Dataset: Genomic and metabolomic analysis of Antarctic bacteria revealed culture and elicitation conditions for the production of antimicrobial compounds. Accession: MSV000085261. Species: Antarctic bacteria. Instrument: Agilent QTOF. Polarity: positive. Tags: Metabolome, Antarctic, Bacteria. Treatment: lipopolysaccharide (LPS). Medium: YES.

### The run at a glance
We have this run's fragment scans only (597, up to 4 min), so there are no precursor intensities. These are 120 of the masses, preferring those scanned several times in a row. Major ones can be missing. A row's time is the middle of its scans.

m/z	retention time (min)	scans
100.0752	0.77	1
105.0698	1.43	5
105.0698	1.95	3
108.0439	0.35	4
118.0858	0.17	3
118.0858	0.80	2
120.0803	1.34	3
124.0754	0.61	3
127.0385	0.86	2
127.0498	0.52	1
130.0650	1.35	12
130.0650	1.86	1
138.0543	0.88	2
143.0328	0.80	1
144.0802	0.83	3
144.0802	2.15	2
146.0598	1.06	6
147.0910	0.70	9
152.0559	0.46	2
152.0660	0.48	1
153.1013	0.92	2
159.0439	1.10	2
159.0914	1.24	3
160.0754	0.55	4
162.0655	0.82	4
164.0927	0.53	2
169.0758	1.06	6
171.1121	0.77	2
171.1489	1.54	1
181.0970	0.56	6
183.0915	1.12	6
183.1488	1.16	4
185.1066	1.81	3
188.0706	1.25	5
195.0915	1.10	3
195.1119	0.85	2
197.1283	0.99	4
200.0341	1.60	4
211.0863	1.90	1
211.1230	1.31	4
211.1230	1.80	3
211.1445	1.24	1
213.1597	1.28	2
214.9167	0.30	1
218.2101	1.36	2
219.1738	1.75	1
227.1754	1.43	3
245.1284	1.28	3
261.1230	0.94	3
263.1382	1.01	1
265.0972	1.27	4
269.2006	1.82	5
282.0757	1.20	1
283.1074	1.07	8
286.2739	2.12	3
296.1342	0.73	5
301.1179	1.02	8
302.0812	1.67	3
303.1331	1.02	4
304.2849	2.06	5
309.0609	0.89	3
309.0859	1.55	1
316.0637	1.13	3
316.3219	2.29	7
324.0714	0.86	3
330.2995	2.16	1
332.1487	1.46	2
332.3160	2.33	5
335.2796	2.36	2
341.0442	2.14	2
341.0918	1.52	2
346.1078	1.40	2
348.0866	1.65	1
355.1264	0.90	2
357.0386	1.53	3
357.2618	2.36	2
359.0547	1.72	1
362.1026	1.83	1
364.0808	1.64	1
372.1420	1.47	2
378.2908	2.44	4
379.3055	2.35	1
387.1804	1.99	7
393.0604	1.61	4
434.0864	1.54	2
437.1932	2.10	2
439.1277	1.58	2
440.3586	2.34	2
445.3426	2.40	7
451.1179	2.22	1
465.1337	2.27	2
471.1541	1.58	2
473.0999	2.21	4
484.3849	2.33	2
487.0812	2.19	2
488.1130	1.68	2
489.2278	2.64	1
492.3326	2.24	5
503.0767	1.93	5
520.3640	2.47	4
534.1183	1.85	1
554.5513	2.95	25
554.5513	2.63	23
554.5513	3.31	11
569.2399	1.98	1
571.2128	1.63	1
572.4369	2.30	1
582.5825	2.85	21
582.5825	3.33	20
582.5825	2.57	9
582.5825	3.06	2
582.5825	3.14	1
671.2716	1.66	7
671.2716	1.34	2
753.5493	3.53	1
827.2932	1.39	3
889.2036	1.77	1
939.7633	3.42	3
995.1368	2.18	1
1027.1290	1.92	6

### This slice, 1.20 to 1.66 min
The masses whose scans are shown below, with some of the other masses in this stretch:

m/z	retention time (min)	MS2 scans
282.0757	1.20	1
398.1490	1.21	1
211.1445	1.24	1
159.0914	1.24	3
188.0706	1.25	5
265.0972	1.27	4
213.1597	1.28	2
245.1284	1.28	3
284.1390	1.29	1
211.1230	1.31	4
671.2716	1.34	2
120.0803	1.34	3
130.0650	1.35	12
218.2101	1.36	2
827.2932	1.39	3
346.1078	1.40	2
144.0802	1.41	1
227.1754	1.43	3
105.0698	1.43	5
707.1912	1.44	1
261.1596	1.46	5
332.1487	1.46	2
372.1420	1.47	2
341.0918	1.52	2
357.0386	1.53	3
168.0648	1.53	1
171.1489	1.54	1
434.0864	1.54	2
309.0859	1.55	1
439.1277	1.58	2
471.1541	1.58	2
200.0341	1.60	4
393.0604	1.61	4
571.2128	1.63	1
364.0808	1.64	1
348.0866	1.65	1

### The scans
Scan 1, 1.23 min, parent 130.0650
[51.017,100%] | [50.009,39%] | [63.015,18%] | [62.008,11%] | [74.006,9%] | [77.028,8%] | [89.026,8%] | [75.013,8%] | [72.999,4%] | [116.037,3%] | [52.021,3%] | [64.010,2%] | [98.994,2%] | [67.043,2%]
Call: Ion formula probably C9H8N+. Some main peaks are unassigned, so the spectrum may be mixed.

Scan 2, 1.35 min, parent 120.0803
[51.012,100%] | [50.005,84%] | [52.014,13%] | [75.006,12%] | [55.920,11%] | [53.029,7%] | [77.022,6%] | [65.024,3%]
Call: Ion formula C8H10N+; adduct and structure open. This scan alone may not settle the call. Some main peaks are unassigned, so the spectrum may be mixed.

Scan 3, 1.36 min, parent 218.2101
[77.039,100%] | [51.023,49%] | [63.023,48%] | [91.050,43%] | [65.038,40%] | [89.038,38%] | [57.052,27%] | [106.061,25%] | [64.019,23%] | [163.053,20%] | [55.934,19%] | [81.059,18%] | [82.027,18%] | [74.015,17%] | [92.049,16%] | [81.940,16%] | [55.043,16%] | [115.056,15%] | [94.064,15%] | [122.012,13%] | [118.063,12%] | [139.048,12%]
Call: Ion formula probably C12H28NO2+. This scan alone may not settle the call.

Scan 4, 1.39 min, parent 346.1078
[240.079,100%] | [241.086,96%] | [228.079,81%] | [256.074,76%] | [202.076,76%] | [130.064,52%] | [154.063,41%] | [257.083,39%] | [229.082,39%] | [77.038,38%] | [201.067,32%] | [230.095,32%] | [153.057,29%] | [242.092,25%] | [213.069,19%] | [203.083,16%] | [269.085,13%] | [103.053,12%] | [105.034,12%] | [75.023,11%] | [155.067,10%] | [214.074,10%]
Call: Likely metal adduct ion.

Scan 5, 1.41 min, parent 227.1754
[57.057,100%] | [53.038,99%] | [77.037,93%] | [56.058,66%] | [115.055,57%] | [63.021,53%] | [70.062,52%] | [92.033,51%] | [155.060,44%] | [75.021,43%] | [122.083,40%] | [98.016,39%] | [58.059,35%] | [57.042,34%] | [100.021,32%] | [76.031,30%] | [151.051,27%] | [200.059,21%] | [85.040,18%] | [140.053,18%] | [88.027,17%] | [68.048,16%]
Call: C12H23N2O2+; most likely C12H22N2O2 as [M+H]+. No structure assigned. This scan alone may not settle the call.
Structure candidates for C12H22N2O2 [M+H]+, most likely first:
- 27% 1-N,2-N-bis(prop-2-enoxy)cyclohexane-1,2-diamine, C=CCONC1CCCCC1NOCC=C
- 3% 1-(2-aminoethylamino)-2-cyclooct-2-yn-1-yloxyethanol, NCCNC(O)COC1C#CCCCCC1
- 70% something else
Peaks:
- 53.038: C4H5+
- 68.048: C4H6N+
- 77.037: C6H5+
- 85.040: C3H5N2O+
- 115.055: C9H7+

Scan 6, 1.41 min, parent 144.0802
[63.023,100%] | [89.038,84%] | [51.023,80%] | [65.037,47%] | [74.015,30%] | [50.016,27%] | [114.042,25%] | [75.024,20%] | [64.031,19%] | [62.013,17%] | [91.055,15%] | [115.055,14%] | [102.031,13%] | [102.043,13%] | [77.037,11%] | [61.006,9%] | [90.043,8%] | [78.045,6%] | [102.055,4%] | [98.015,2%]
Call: Ion formula C10H10N+; adduct and structure open. Class: Quinolines and derivatives.
Peaks:
- 51.023: C4H3+ (C6H7N lost)
- 63.023: C5H3+ (C5H7N lost)
- 65.037: C5H5+ (C5H5N lost)
- 77.037: C6H5+ (C4H5N lost)
- 89.038: C7H5+ (C3H5N lost)
- 91.055: C7H7+ (C3H3N lost)
- 115.055: C9H7+ (CH3N lost)

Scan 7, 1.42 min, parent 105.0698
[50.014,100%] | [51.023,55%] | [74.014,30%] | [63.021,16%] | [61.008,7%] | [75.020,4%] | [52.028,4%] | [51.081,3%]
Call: Ion formula C8H9+; adduct and structure open.
Peaks:
- 51.023: C4H3+ (C4H6 lost)
- 63.021: C5H3+ (C3H6 lost)

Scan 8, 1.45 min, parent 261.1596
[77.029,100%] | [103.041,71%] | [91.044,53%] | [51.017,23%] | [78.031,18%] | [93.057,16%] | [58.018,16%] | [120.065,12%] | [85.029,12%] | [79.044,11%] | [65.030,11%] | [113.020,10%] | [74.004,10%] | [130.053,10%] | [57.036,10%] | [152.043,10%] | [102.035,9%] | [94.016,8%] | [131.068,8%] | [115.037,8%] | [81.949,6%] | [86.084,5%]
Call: Ion formula probably C15H21N2O2+. This scan alone may not settle the call. Some main peaks are unassigned, so the spectrum may be mixed.

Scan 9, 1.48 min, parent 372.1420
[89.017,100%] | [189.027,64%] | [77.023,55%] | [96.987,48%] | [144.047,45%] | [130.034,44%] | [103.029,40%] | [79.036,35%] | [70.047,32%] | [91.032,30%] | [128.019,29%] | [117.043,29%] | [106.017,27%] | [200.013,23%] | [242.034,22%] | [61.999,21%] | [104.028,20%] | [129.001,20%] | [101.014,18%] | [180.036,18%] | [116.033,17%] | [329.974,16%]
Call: Fragments with one fitting formula: 116.033 C4H6NO3+, 77.023 C2H5O3+. Formula: undetermined. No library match.

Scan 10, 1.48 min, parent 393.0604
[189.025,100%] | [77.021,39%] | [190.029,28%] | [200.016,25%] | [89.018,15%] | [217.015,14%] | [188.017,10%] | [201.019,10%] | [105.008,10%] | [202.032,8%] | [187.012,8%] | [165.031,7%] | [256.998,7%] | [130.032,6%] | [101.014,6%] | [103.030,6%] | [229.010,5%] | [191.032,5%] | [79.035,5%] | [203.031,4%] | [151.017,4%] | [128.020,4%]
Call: Tentative formulas, best first: C20H11F2N4OS+ 0.88. The first would be C20H10F2N4OS as [M+H]+. Assuming C20H11F2N4OS+: fragments: 217.015 C9H5N4OS+, 202.032 C11H8NOS+, 200.016 C11H6NOS+, 188.017 C10H6NOS+. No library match.

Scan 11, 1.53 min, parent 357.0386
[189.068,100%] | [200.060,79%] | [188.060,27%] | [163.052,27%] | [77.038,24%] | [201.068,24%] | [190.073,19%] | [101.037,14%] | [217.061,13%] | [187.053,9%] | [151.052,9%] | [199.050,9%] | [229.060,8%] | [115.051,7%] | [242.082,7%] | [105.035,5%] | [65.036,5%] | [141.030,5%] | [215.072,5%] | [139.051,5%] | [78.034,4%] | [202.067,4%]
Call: Ion formula probably C21H9O6+.

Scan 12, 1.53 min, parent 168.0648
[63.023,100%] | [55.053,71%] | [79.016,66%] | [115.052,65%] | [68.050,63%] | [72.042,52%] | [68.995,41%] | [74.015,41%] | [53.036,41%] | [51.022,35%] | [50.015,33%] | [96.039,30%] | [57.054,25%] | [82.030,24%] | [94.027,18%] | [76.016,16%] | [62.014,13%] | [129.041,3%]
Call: C8H10NO3+; most likely C8H9NO3 as [M+H]+. No structure assigned.
Peaks:
- 51.022: C4H3+
- 55.053: C4H7+
- 63.023: C5H3+
- 68.050: C4H6N+
- 68.995: C3HO2+ (C5H9NO lost)
- 94.027: C5H4NO+ (C3H6O2 lost)

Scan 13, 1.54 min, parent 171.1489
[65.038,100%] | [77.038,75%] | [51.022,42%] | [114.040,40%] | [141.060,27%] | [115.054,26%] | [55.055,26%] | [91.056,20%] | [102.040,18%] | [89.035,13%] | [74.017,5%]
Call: C9H19N2O+; most likely C9H18N2O as [M+H]+. No structure assigned.
Structure candidates for C9H18N2O [M+H]+, most likely first:
- 14% O-[[(1Z)-cycloocten-1-yl]methylamino]hydroxylamine, NONCC1=CCCCCCC1
- 86% something else
Peaks:
- 51.022: C4H3+
- 55.055: C4H7+
- 65.038: C5H5+
- 77.038: C6H5+

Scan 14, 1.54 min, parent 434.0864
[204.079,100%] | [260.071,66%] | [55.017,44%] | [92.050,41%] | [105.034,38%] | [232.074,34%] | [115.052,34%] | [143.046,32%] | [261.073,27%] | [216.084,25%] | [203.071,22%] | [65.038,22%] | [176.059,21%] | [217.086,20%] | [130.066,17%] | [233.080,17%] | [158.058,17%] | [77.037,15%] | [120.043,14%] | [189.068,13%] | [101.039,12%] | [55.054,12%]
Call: Fragments with one fitting formula: 101.039 C8H5+, 92.050 C6H6N+, 55.054 C4H7+, 55.017 C3H3O+. Tentative formulas, best first: C18H21NNaO8S+ 0.10. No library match.

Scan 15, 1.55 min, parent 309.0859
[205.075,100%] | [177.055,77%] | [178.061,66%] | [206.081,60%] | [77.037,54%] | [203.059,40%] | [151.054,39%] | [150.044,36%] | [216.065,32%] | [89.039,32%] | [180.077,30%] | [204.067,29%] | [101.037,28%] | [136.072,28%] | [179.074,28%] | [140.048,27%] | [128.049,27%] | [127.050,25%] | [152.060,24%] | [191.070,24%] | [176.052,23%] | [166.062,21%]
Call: C17H13N2O4+; most likely C17H12N2O4 as [M+H]+. No structure assigned.
Structure candidates for C17H12N2O4 [M+H]+, most likely first:
- 36% Flazin, O=C(O)c1cc2c([nH]c3ccccc32)c(-c2ccc(CO)o2)n1
- 4% O=C(O)C(=Cc1c[nH]c2ncccc12)c1ccc2c(c1)OCO2
- 60% something else
Peaks:
- 77.037: C6H5+
- 89.039: C7H5+
- 101.037: C8H5+
- 127.050: C5H7N2O2+
- 128.049: C9H6N+
- 140.048: C10H6N+
- 151.054: C12H7+
- 177.055: C10H9O3+
- 205.075: C14H9N2+
- 216.065: C12H10NO3+ (C5H3NO lost)

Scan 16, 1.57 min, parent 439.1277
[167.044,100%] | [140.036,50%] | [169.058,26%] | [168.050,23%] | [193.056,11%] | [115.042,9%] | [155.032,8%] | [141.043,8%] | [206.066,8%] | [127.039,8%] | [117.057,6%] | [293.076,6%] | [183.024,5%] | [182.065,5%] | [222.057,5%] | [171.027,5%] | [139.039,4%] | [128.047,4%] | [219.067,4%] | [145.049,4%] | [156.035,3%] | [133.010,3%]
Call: Tentative formulas, best first: C21H24N2NaO5S+ 0.38. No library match.

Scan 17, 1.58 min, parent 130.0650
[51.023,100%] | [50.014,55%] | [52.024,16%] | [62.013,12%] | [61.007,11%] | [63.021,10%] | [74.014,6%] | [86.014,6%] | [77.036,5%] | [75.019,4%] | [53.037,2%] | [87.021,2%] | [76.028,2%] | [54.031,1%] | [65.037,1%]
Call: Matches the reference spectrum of Quinoline. Formula C9H7N, ion [M+H]+, structure c1ccc2ncccc2c1.
Peaks:
- 51.023: C4H3+ (C5H5N lost)
- 63.021: C5H3+ (C4H5N lost)

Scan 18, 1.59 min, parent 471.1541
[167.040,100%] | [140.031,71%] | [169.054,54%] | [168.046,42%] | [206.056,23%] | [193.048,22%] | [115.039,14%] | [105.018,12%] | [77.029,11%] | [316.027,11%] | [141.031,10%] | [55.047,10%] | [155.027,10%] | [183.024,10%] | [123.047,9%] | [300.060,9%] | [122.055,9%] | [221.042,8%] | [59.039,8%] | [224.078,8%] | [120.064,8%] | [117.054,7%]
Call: Fragments with one fitting formula: 120.064 C4H10NO3+, 117.054 C5H9O3+, 105.018 C3H5O4+. Formula: undetermined. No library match.

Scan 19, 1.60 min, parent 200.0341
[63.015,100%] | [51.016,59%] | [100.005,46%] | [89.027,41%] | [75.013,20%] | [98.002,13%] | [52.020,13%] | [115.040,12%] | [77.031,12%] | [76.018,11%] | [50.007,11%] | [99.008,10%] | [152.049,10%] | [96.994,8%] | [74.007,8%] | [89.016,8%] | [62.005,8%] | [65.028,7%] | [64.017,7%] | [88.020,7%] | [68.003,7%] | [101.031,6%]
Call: Ion formula probably C11H6NO3+. This scan alone may not settle the call. Some main peaks are unassigned, so the spectrum may be mixed.

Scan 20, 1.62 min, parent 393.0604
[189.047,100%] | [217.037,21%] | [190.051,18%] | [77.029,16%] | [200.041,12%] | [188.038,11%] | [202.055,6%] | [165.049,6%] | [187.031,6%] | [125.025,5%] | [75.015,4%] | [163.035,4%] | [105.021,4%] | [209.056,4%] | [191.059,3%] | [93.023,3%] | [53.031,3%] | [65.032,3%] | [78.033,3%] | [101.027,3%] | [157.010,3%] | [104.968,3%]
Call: Tentative formulas, best first: C20H11F2N4OS+ 0.89. The first would be C20H10F2N4OS as [M+H]+. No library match.

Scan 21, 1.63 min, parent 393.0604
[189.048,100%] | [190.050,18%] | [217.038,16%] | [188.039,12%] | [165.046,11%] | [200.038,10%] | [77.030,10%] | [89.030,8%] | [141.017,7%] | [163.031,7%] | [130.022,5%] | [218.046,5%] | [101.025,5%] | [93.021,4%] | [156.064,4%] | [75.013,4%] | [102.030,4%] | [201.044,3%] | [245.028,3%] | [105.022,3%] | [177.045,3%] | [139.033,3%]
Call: Formula: undetermined. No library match.

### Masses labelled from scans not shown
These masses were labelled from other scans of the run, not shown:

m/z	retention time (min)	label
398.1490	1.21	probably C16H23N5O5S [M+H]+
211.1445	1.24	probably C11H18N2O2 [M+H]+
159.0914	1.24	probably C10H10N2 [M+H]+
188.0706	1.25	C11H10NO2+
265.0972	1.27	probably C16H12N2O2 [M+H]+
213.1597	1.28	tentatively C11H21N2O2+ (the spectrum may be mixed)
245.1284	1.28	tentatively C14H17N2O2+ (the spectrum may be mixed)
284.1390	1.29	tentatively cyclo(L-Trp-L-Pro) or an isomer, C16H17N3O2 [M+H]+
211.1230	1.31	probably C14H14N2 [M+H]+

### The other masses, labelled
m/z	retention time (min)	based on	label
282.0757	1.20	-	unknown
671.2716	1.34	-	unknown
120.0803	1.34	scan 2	probably C8H10N+ (the spectrum may be mixed)
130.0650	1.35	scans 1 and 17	putatively Quinoline, C9H7N [M+H]+
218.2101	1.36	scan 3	tentatively C12H28NO2+
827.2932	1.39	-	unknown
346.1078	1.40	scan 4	probably a metal adduct ion
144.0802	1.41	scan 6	C10H10N+
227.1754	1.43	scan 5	probably C12H22N2O2 [M+H]+
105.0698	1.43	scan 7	C8H9+
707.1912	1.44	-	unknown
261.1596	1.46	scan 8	tentatively C15H21N2O2+ (the spectrum may be mixed)
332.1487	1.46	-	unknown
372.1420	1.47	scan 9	unknown
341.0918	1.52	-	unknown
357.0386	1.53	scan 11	tentatively C21H9O6+
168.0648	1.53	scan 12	probably C8H9NO3 [M+H]+
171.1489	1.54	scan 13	probably C9H18N2O [M+H]+
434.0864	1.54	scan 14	unknown
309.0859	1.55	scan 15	probably C17H12N2O4 [M+H]+
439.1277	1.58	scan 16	unknown
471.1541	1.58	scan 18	unknown
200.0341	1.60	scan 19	tentatively C11H6NO3+ (the spectrum may be mixed)
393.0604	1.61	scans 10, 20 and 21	unknown
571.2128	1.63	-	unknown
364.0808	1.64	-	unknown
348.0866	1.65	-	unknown